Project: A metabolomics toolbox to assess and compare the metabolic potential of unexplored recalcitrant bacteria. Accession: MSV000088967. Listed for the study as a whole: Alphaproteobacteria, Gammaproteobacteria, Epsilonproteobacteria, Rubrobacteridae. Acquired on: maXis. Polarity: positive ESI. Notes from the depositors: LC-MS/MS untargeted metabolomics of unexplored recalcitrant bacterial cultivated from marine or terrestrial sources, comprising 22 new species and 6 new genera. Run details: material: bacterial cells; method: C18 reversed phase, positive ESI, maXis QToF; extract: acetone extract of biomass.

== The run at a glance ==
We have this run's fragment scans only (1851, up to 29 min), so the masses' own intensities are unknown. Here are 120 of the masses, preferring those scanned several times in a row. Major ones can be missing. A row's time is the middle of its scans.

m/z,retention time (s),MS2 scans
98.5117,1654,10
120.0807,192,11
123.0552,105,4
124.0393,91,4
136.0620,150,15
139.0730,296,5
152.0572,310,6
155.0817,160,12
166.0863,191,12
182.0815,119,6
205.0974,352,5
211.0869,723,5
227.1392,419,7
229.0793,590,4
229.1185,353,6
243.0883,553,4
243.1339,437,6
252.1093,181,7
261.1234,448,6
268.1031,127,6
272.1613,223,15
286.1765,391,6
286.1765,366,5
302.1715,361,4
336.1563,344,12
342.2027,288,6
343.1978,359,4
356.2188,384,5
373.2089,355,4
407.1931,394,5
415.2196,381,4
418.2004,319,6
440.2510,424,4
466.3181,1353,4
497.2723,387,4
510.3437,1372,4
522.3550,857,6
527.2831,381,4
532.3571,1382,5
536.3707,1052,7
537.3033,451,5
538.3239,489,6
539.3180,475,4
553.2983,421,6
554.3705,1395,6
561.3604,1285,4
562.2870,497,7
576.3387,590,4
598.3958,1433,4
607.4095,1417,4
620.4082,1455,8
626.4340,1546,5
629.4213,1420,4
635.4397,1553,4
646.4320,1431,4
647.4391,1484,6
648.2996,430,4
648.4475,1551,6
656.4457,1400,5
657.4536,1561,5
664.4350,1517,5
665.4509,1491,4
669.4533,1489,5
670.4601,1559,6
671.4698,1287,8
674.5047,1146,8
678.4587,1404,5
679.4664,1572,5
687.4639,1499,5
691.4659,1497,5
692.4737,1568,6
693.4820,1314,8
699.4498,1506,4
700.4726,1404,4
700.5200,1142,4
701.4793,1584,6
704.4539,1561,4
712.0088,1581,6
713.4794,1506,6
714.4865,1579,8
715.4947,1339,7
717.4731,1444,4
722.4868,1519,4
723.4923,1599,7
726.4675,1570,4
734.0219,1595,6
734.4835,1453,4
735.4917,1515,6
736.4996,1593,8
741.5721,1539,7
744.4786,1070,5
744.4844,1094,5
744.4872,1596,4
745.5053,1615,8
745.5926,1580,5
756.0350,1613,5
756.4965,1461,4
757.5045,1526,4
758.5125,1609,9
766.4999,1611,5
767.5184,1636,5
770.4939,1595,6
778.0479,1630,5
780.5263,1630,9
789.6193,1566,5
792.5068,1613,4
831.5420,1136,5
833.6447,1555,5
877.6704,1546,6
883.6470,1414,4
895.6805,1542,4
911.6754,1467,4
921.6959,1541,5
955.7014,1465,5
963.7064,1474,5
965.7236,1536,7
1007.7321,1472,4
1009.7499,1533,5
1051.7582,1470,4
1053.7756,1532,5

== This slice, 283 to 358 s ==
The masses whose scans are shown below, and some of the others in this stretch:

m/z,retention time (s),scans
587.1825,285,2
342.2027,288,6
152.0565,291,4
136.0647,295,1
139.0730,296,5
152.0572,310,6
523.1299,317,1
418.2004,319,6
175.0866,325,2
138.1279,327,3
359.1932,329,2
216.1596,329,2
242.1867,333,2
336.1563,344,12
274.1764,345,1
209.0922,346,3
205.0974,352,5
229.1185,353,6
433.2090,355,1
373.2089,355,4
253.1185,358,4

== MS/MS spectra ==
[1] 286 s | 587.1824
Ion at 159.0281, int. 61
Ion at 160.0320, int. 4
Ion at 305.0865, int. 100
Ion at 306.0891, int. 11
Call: Best ion formula, uncertain: C22H28N8NaO10+.

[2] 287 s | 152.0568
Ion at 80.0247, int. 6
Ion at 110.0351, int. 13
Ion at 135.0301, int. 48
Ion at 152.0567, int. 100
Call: Ion formula C5H6N5O+; adduct and structure open.
Annotated peaks: 80.0247 = C3H2N3+ (loss of C2H4N2O); 110.0351 = C4H4N3O+ (loss of CH2N2); 135.0301 = C5H3N4O+ (loss of NH3); 152.0567 = C5H6N5O+ (precursor)

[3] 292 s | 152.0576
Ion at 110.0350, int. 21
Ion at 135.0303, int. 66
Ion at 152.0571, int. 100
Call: Ion formula C5H6N5O+; adduct and structure open. Likely class: Imidazopyrimidines.
Annotated peaks: 110.0350 = C4H4N3O+ (loss of CH2N2); 135.0303 = C5H3N4O+ (loss of NH3); 152.0571 = C5H6N5O+ (precursor)

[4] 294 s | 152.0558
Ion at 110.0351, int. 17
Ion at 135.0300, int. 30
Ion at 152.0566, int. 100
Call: Ion formula C5H6N5O+; adduct and structure open. Likely class: Imidazopyrimidines.
Annotated peaks: 110.0351 = C4H4N3O+ (loss of CH2N2); 135.0300 = C5H3N4O+ (loss of NH3); 152.0566 = C5H6N5O+ (precursor)

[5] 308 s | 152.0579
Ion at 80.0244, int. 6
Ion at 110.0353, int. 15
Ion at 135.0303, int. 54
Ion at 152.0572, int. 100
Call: Ion formula C5H6N5O+; adduct and structure open. Likely class: Imidazopyrimidines.
Annotated peaks: 80.0244 = C3H2N3+ (loss of C2H4N2O); 110.0353 = C4H4N3O+ (loss of CH2N2); 135.0303 = C5H3N4O+ (loss of NH3); 152.0572 = C5H6N5O+ (precursor)

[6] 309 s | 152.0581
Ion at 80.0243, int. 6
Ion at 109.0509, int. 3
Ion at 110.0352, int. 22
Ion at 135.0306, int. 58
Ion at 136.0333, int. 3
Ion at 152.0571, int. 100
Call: Ion formula C5H6N5O+; adduct and structure open. Likely class: Imidazopyrimidines.
Annotated peaks: 80.0243 = C3H2N3+ (loss of C2H4N2O); 109.0509 = C4H5N4+ (loss of HNCO); 110.0352 = C4H4N3O+ (loss of CH2N2); 135.0306 = C5H3N4O+ (loss of NH3); 152.0571 = C5H6N5O+ (precursor)

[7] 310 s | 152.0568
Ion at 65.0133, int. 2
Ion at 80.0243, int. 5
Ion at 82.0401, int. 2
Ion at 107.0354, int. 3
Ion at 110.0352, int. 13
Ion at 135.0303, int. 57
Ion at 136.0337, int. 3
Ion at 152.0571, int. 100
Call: Ion formula C5H6N5O+; adduct and structure open.
Annotated peaks: 80.0243 = C3H2N3+ (loss of C2H4N2O); 107.0354 = C4H3N4+ (loss of CH3NO); 110.0352 = C4H4N3O+ (loss of CH2N2); 135.0303 = C5H3N4O+ (loss of NH3); 152.0571 = C5H6N5O+ (precursor)

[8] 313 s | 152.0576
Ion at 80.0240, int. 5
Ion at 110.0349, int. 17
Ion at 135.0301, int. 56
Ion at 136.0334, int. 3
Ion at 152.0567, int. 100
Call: Ion formula C5H6N5O+; adduct and structure open. Likely class: Imidazopyrimidines.
Annotated peaks: 80.0240 = C3H2N3+ (loss of C2H4N2O); 110.0349 = C4H4N3O+ (loss of CH2N2); 135.0301 = C5H3N4O+ (loss of NH3); 152.0567 = C5H6N5O+ (precursor)

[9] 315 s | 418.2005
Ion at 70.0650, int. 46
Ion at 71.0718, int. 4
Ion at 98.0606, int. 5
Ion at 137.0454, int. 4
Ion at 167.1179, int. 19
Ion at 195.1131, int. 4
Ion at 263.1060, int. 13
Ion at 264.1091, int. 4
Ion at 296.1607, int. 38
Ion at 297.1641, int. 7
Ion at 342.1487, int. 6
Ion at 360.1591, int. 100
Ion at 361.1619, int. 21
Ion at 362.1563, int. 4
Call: Best ion formula, uncertain: C18H32N3O6S+.
Annotated peaks: 70.0650 = C4H8N+; 98.0606 = C5H8NO+; 167.1179 = C9H15N2O+; 263.1060 = C10H19N2O4S+; 296.1607 = C14H22N3O4+; 342.1487 = C15H24N3O4S+ (loss of C3H8O2); 360.1591 = C15H26N3O5S+ (loss of C3H6O)

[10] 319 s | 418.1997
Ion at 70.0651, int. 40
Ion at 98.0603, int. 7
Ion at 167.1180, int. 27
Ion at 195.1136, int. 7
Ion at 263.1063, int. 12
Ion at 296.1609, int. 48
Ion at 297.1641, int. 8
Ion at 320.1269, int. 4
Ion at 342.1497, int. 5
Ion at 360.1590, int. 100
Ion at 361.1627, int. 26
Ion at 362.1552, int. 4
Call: Best ion formula, uncertain: C18H32N3O6S+.
Annotated peaks: 70.0651 = C4H8N+; 98.0603 = C5H8NO+; 167.1180 = C9H15N2O+; 195.1136 = C10H15N2O2+; 263.1063 = C10H19N2O4S+; 296.1609 = C14H22N3O4+; 320.1269 = C12H22N3O5S+ (loss of C6H10O); 342.1497 = C15H24N3O4S+ (loss of C3H8O2); 360.1590 = C15H26N3O5S+ (loss of C3H6O)

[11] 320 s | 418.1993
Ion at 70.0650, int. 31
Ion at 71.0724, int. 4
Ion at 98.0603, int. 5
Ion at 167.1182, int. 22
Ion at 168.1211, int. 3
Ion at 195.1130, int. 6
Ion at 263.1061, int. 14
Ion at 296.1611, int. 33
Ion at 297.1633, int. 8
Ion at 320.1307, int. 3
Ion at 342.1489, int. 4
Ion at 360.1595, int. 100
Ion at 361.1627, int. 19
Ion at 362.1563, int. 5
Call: Best ion formula, uncertain: C18H32N3O6S+.
Annotated peaks: 70.0650 = C4H8N+; 98.0603 = C5H8NO+; 167.1182 = C9H15N2O+; 195.1130 = C10H15N2O2+; 263.1061 = C10H19N2O4S+; 296.1611 = C14H22N3O4+; 342.1489 = C15H24N3O4S+ (loss of C3H8O2); 360.1595 = C15H26N3O5S+ (loss of C3H6O)

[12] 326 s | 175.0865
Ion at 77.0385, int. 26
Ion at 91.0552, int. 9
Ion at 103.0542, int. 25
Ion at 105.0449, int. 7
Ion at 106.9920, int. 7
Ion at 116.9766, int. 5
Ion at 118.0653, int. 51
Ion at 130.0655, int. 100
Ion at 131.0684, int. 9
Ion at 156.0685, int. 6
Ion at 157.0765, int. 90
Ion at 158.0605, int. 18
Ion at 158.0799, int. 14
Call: C10H11N2O+; most likely C10H10N2O as [M+H]+. No structure assigned.
Possible structures for C10H10N2O [M+H]+ (probability): 0.18 2-amino-1-(1H-indol-3-yl)ethanone, NCC(=O)c1c[nH]c2ccccc12; 0.82 not listed
Annotated peaks: 77.0385 = C6H5+ (loss of C4H6N2O); 91.0552 = C7H7+ (loss of C3H4N2O); 103.0542 = C8H7+ (loss of C2H4N2O); 105.0449 = C6H5N2+ (loss of C4H6O); 118.0653 = C8H8N+ (loss of C2H3NO); 130.0655 = C9H8N+ (loss of CH3NO); 157.0765 = C10H9N2+ (loss of H2O); 158.0605 = C10H8NO+ (loss of NH3)

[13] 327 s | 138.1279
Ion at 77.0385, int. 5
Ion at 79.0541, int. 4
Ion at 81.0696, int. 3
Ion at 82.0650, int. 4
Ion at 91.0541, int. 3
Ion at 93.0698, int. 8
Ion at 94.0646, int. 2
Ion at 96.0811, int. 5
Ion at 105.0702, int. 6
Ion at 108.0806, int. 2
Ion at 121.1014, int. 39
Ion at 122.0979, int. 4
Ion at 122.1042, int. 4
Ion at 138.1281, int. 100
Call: Ion formula C9H16N+; adduct and structure open.
Annotated peaks: 79.0541 = C6H7+ (loss of C3H9N); 81.0696 = C6H9+ (loss of C3H7N); 82.0650 = C5H8N+ (loss of C4H8); 93.0698 = C7H9+ (loss of C2H7N); 94.0646 = C6H8N+ (loss of C3H8); 96.0811 = C6H10N+ (loss of C3H6); 108.0806 = C7H10N+ (loss of C2H6); 121.1014 = C9H13+ (loss of NH3); 138.1281 = C9H16N+ (precursor)

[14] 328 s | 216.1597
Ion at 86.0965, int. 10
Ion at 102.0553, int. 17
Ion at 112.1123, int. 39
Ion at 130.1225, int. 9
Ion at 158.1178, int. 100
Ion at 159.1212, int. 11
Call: C11H22NO3+; most likely C11H21NO3 as [M+H]+. No structure assigned. Likely class: Carboxylic acids and derivatives.
Possible structures for C11H21NO3 [M+H]+ (probability): 0.38 CCC(C)C(NC(C)CC(C)=O)C(=O)O; 0.03 CC(=O)CC(C)NC(CC(C)C)C(=O)O; 0.59 not listed
Annotated peaks: 86.0965 = C5H12N+; 102.0553 = C4H8NO2+; 112.1123 = C7H14N+; 130.1225 = C7H16NO+ (loss of C4H6O2); 158.1178 = C8H16NO2+ (loss of C3H6O)

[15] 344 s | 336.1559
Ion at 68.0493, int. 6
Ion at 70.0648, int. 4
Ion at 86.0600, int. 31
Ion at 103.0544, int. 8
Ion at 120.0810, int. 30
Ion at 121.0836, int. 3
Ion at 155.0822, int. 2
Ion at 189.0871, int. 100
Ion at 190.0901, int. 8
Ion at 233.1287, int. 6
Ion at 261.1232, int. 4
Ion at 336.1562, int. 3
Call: C16H22N3O5+; most likely C16H21N3O5 as [M+H]+. No structure assigned. Likely class: Carboxylic acids and derivatives.
Possible structures for C16H21N3O5 [M+H]+ (probability): 0.22 NC(Cc1ccccc1)C(=O)N1CC(O)CC1C(=O)NCC(=O)O (in silico); 0.78 not listed
Annotated peaks: 68.0493 = C4H6N+; 86.0600 = C4H8NO+; 103.0544 = C8H7+; 120.0810 = C8H10N+; 189.0871 = C7H13N2O4+; 233.1287 = C13H17N2O2+; 261.1232 = C14H17N2O3+ (loss of C2H5NO2); 336.1562 = C16H22N3O5+ (precursor)

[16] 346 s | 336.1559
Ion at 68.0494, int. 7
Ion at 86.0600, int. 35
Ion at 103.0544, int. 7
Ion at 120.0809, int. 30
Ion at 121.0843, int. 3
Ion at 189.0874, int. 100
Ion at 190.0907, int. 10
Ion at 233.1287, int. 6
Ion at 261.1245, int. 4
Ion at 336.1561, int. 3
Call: C16H22N3O5+; most likely C16H21N3O5 as [M+H]+. No structure assigned. Likely class: Carboxylic acids and derivatives.
Possible structures for C16H21N3O5 [M+H]+ (probability): 0.22 NC(Cc1ccccc1)C(=O)N1CC(O)CC1C(=O)NCC(=O)O (in silico); 0.78 not listed
Annotated peaks: 68.0494 = C4H6N+; 86.0600 = C4H8NO+; 103.0544 = C8H7+; 120.0809 = C8H10N+; 189.0874 = C7H13N2O4+; 233.1287 = C13H17N2O2+; 336.1561 = C16H22N3O5+ (precursor)

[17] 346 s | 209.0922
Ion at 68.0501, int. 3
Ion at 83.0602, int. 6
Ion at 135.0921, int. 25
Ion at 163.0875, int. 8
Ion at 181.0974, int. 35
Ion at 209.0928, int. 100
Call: Ion formula C10H13N2O3+; adduct and structure open.
Possible structures (probability): 0.22 O=C(O)CCC1=NCC(CCC(=O)O)=NC1 as [M+H-H2O]+; 0.07 CC(C)(C(=O)O)c1ncc2c(n1)COC2 as [M+H]+; 0.71 not listed
Annotated peaks: 68.0501 = C4H6N+; 83.0602 = C4H7N2+; 135.0921 = C8H11N2+ (loss of C2H2O3); 163.0875 = C9H11N2O+ (loss of CH2O2); 181.0974 = C9H13N2O2+ (loss of CO); 209.0928 = C10H13N2O3+ (precursor)

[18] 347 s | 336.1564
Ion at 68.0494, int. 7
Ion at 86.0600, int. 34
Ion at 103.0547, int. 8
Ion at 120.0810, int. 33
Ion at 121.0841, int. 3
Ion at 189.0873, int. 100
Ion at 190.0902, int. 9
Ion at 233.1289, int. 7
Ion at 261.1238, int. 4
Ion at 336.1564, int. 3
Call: C16H22N3O5+; most likely C16H21N3O5 as [M+H]+. No structure assigned. Likely class: Carboxylic acids and derivatives.
Possible structures for C16H21N3O5 [M+H]+ (probability): 0.22 NC(Cc1ccccc1)C(=O)N1CC(O)CC1C(=O)NCC(=O)O (in silico); 0.78 not listed
Annotated peaks: 68.0494 = C4H6N+; 86.0600 = C4H8NO+; 103.0547 = C8H7+; 120.0810 = C8H10N+; 189.0873 = C7H13N2O4+; 233.1289 = C13H17N2O2+; 261.1238 = C14H17N2O3+ (loss of C2H5NO2); 336.1564 = C16H22N3O5+ (precursor)

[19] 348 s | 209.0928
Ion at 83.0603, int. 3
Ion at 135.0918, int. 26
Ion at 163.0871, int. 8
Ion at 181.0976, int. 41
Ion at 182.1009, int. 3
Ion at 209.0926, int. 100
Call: C10H13N2O3+; most likely C10H12N2O3 as [M+H]+. No structure assigned.
Annotated peaks: 83.0603 = C4H7N2+; 135.0918 = C8H11N2+ (loss of C2H2O3); 163.0871 = C9H11N2O+ (loss of CH2O2); 181.0976 = C9H13N2O2+ (loss of CO); 209.0926 = C10H13N2O3+ (precursor)

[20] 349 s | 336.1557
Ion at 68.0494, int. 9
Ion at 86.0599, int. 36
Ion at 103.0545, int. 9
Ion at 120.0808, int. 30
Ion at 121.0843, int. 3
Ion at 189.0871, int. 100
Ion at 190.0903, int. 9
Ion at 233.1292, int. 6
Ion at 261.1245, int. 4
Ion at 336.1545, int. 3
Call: C16H22N3O5+; most likely C16H21N3O5 as [M+H]+. No structure assigned. Likely class: Carboxylic acids and derivatives.
Possible structures for C16H21N3O5 [M+H]+ (probability): 0.22 NC(Cc1ccccc1)C(=O)N1CC(O)CC1C(=O)NCC(=O)O (in silico); 0.78 not listed
Annotated peaks: 68.0494 = C4H6N+; 86.0599 = C4H8NO+; 103.0545 = C8H7+; 120.0808 = C8H10N+; 189.0871 = C7H13N2O4+; 233.1292 = C13H17N2O2+; 336.1545 = C16H22N3O5+ (precursor)

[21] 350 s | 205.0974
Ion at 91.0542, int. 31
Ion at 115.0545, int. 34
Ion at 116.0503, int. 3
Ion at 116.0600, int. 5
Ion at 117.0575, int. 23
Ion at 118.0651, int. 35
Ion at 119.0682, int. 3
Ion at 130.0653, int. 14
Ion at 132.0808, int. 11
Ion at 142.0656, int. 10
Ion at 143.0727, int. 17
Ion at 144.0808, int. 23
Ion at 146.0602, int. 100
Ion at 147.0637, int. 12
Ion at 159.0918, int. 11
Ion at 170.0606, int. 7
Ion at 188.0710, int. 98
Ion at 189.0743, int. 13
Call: [M+H]+, C11H12N2O2, NC(Cc1c[nH]c2ccccc12)C(=O)O, Tryptophan [level 2].
Annotated peaks: 91.0542 = C7H7+; 115.0545 = C9H7+ (loss of C2H6N2O2); 117.0575 = C8H7N+•; 118.0651 = C8H8N+ (*c1c[nH]c2ccccc12); 130.0653 = C9H8N+ indolylmethyl (quinolinium); 132.0808 = C9H10N+ (*Cc1c[nH]c2ccccc12); 142.0656 = C10H8N+ (loss of CH5NO2); 143.0727 = C10H9N+•; 144.0808 = C10H10N+ (loss of CH3NO2); 146.0602 = C9H8NO+ (loss of C2H5NO); 159.0918 = C10H11N2+ tryptophan immonium; 170.0606 = C11H8NO+ (loss of H2O + NH3); 188.0710 = C11H10NO2+ (loss of NH3)

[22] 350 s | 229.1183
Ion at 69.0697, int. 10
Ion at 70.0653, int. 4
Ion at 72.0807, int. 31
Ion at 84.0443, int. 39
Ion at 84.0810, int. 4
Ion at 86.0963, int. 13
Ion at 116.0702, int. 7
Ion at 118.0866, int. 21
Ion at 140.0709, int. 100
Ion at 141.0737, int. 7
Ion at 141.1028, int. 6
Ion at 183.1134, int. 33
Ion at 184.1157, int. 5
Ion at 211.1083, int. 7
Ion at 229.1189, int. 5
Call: C10H17N2O4+; most likely C10H16N2O4 as [M+H]+. No structure assigned. Likely class: Carboxylic acids and derivatives.
Possible structures for C10H16N2O4 [M+H]+ (probability): 0.20 Pyroglutamylvaline, CC(C)C(NC(=O)C1CCC(=O)N1)C(=O)O; 0.80 not listed
Annotated peaks: 69.0697 = C5H9+; 70.0653 = C4H8N+; 72.0807 = C4H10N+; 84.0443 = C4H6NO+; 84.0810 = C5H10N+; 86.0963 = C5H12N+; 116.0702 = C5H10NO2+; 118.0866 = C5H12NO2+; 140.0709 = C7H10NO2+ (loss of C3H7NO2); 141.1028 = C7H13N2O+ (loss of C3H4O3); 183.1134 = C9H15N2O2+ (loss of CH2O2); 211.1083 = C10H15N2O3+ (loss of H2O); 229.1189 = C10H17N2O4+ (precursor)

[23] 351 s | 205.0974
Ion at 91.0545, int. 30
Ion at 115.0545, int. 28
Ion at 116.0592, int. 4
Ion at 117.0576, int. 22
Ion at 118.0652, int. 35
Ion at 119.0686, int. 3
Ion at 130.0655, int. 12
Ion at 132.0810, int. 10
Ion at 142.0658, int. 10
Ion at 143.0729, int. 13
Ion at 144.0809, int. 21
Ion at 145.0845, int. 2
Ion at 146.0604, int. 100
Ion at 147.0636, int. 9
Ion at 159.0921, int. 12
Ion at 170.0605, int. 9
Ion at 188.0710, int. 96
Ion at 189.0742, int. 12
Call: [M+H]+, C11H12N2O2, NC(Cc1c[nH]c2ccccc12)C(=O)O, Tryptophan [level 2]. (Indoles and derivatives).
Annotated peaks: 91.0545 = C7H7+; 115.0545 = C9H7+ (loss of C2H6N2O2); 117.0576 = C8H7N+•; 118.0652 = C8H8N+ (*c1c[nH]c2ccccc12); 130.0655 = C9H8N+ indolylmethyl (quinolinium); 132.0810 = C9H10N+ (*Cc1c[nH]c2ccccc12); 142.0658 = C10H8N+ (loss of CH5NO2); 143.0729 = C10H9N+•; 144.0809 = C10H10N+ (loss of CH3NO2); 146.0604 = C9H8NO+ (loss of C2H5NO); 159.0921 = C10H11N2+ tryptophan immonium; 170.0605 = C11H8NO+ (loss of H2O + NH3); 188.0710 = C11H10NO2+ (loss of NH3)

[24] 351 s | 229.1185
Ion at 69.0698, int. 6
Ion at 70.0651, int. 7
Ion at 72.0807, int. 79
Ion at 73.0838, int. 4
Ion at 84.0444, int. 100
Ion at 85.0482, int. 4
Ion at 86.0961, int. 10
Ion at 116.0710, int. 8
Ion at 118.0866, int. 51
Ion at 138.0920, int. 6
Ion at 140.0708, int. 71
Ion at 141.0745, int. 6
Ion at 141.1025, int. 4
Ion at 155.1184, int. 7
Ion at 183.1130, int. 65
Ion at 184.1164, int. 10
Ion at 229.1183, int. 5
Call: Ion formula C10H17N2O4+; adduct and structure open. Likely class: Carboxylic acids and derivatives.
Possible structures for C10H16N2O4 [M+H]+ (probability): 0.29 Pyroglutamylvaline, CC(C)C(NC(=O)C1CCC(=O)N1)C(=O)O; 0.07 3-(3,6-dioxo-5-propan-2-ylpiperazin-2-yl)propanoic acid, CC(C)C1NC(=O)C(CCC(=O)O)NC1=O; 0.64 not listed
Annotated peaks: 69.0698 = C5H9+; 70.0651 = C4H8N+; 72.0807 = C4H10N+; 84.0444 = C4H6NO+; 86.0961 = C5H12N+; 116.0710 = C5H10NO2+; 118.0866 = C5H12NO2+; 138.0920 = C8H12NO+ (loss of C2H5NO3); 140.0708 = C7H10NO2+ (loss of C3H7NO2); 155.1184 = C8H15N2O+ (loss of C2H2O3); 183.1130 = C9H15N2O2+ (loss of CH2O2); 229.1183 = C10H17N2O4+ (precursor)

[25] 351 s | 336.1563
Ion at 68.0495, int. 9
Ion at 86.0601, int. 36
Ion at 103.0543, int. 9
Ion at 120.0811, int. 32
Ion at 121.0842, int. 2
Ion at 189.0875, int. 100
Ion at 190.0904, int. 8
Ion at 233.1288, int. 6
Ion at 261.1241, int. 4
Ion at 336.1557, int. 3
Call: C16H22N3O5+; most likely C16H21N3O5 as [M+H]+. No structure assigned. Likely class: Carboxylic acids and derivatives.
Possible structures for C16H21N3O5 [M+H]+ (probability): 0.22 NC(Cc1ccccc1)C(=O)N1CC(O)CC1C(=O)NCC(=O)O (in silico); 0.78 not listed
Annotated peaks: 68.0495 = C4H6N+; 86.0601 = C4H8NO+; 103.0543 = C8H7+; 120.0811 = C8H10N+; 189.0875 = C7H13N2O4+; 233.1288 = C13H17N2O2+; 336.1557 = C16H22N3O5+ (precursor)

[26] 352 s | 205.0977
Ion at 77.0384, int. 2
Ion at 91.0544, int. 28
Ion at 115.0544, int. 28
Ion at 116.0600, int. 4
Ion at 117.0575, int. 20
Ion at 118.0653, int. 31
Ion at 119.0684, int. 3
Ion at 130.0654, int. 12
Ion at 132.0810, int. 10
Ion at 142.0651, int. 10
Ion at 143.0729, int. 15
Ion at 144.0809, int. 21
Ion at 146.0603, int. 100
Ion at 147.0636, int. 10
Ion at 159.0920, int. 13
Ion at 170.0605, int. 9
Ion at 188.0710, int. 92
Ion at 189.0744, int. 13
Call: [M+H]+ of Tryptophan (C11H12N2O2); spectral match. c1cccc2c(CC(N)C(=O)O)c[nH]c12.
Annotated peaks: 91.0544 = C7H7+; 115.0544 = C9H7+ (loss of C2H6N2O2); 117.0575 = C8H7N+•; 118.0653 = C8H8N+ (*c1c[nH]c2ccccc12); 130.0654 = C9H8N+ indolylmethyl (quinolinium); 132.0810 = C9H10N+ (*Cc1c[nH]c2ccccc12); 142.0651 = C10H8N+ (loss of CH5NO2); 143.0729 = C10H9N+•; 144.0809 = C10H10N+ (loss of CH3NO2); 146.0603 = C9H8NO+ (loss of C2H5NO); 159.0920 = C10H11N2+ tryptophan immonium; 170.0605 = C11H8NO+ (loss of H2O + NH3); 188.0710 = C11H10NO2+ (loss of NH3)

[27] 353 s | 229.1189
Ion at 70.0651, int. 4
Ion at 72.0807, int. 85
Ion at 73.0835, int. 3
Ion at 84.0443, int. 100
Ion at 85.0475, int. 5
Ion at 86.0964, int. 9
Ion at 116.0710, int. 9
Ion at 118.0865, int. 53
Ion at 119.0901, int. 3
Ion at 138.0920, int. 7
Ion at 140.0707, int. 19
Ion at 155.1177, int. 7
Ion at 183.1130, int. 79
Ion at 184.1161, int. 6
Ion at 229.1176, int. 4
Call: Ion formula C10H17N2O4+; adduct and structure open.
Possible structures for C10H16N2O4 [M+H]+ (probability): 0.29 Pyroglutamylvaline, CC(C)C(NC(=O)C1CCC(=O)N1)C(=O)O; 0.07 3-(3,6-dioxo-5-propan-2-ylpiperazin-2-yl)propanoic acid, CC(C)C1NC(=O)C(CCC(=O)O)NC1=O; 0.64 not listed
Annotated peaks: 72.0807 = C4H10N+; 84.0443 = C4H6NO+; 86.0964 = C5H12N+; 116.0710 = C5H10NO2+; 118.0865 = C5H12NO2+; 138.0920 = C8H12NO+ (loss of C2H5NO3); 140.0707 = C7H10NO2+ (loss of C3H7NO2); 155.1177 = C8H15N2O+ (loss of C2H2O3); 183.1130 = C9H15N2O2+ (loss of CH2O2); 229.1176 = C10H17N2O4+ (precursor)

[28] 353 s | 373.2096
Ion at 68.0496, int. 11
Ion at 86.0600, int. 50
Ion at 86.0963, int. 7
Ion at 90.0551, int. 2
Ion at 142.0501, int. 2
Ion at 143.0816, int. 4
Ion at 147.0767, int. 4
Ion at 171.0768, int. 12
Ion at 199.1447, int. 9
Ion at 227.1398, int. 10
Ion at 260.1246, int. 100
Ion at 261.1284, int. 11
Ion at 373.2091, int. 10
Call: C16H29N4O6+; most likely C16H28N4O6 as [M+H]+. No structure assigned. Likely class: Carboxylic acids and derivatives.
Annotated peaks: 68.0496 = C4H6N+; 86.0600 = C4H8NO+; 86.0963 = C5H12N+; 171.0768 = C7H11N2O3+; 199.1447 = C10H19N2O2+; 227.1398 = C11H19N2O3+; 260.1246 = C10H18N3O5+; 373.2091 = C16H29N4O6+ (precursor)

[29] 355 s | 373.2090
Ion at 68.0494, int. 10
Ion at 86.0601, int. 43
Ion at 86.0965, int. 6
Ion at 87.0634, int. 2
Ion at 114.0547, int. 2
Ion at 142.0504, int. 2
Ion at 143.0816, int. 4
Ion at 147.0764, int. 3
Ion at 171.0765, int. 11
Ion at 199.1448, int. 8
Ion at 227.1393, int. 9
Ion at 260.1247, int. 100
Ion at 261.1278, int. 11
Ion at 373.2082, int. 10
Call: C16H29N4O6+; most likely C16H28N4O6 as [M+H]+. No structure assigned. Likely class: Carboxylic acids and derivatives.
Annotated peaks: 68.0494 = C4H6N+; 86.0601 = C4H8NO+; 86.0965 = C5H12N+; 143.0816 = C6H11N2O2+; 171.0765 = C7H11N2O3+; 199.1448 = C10H19N2O2+; 227.1393 = C11H19N2O3+; 260.1247 = C10H18N3O5+; 373.2082 = C16H29N4O6+ (precursor)

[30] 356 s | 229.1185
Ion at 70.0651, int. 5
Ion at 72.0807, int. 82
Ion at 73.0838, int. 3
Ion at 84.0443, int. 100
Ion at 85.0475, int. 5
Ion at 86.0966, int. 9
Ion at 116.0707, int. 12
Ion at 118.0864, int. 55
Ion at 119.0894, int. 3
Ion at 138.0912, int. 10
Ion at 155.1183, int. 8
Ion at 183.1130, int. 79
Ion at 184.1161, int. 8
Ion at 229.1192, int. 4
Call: Ion formula C10H17N2O4+; adduct and structure open. Likely class: Carboxylic acids and derivatives.
Possible structures for C10H16N2O4 [M+H]+ (probability): 0.29 Pyroglutamylvaline, CC(C)C(NC(=O)C1CCC(=O)N1)C(=O)O; 0.07 3-(3,6-dioxo-5-propan-2-ylpiperazin-2-yl)propanoic acid, CC(C)C1NC(=O)C(CCC(=O)O)NC1=O; 0.64 not listed
Annotated peaks: 70.0651 = C4H8N+; 72.0807 = C4H10N+; 84.0443 = C4H6NO+; 86.0966 = C5H12N+; 116.0707 = C5H10NO2+; 118.0864 = C5H12NO2+; 138.0912 = C8H12NO+ (loss of C2H5NO3); 155.1183 = C8H15N2O+ (loss of C2H2O3); 183.1130 = C9H15N2O2+ (loss of CH2O2); 229.1192 = C10H17N2O4+ (precursor)

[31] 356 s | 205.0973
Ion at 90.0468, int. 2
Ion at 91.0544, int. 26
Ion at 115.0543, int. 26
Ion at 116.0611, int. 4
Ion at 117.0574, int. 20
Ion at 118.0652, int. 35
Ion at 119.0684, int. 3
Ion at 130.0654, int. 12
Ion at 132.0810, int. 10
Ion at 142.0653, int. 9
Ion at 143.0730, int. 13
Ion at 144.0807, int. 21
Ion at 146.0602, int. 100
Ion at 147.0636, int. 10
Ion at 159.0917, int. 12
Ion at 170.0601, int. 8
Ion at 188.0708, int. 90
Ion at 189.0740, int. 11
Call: [M+H]+ of Tryptophan (C11H12N2O2); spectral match. NC(Cc1c[nH]c2ccccc12)C(=O)O.
Annotated peaks: 91.0544 = C7H7+; 115.0543 = C9H7+ (loss of C2H6N2O2); 117.0574 = C8H7N+•; 118.0652 = C8H8N+ (*c1c[nH]c2ccccc12); 130.0654 = C9H8N+ indolylmethyl (quinolinium); 132.0810 = C9H10N+ (*Cc1c[nH]c2ccccc12); 142.0653 = C10H8N+ (loss of CH5NO2); 143.0730 = C10H9N+•; 144.0807 = C10H10N+ (loss of CH3NO2); 146.0602 = C9H8NO+ (loss of C2H5NO); 159.0917 = C10H11N2+ tryptophan immonium; 170.0601 = C11H8NO+ (loss of H2O + NH3); 188.0708 = C11H10NO2+ (loss of NH3)

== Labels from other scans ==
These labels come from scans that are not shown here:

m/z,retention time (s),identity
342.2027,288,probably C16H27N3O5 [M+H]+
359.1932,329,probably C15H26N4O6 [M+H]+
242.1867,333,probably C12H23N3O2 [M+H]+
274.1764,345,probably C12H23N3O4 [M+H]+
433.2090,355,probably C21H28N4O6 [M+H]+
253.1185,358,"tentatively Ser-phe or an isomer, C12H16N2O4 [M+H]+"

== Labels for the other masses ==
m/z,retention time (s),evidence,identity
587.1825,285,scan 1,tentatively C22H28N8NaO10+
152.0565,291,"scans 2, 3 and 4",C5H6N5O+
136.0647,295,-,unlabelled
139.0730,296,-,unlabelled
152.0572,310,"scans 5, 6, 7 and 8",C5H6N5O+
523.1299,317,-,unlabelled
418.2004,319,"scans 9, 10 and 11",tentatively C18H32N3O6S+
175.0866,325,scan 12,probably C10H10N2O [M+H]+
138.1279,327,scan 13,C9H16N+
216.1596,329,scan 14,probably C11H21NO3 [M+H]+
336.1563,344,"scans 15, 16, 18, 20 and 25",probably C16H21N3O5 [M+H]+
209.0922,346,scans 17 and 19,probably C10H12N2O3 [M+H]+
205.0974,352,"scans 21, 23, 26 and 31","putatively Tryptophan, C11H12N2O2 [M+H]+"
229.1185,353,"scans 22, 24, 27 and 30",probably C10H16N2O4 [M+H]+
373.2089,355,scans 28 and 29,probably C16H28N4O6 [M+H]+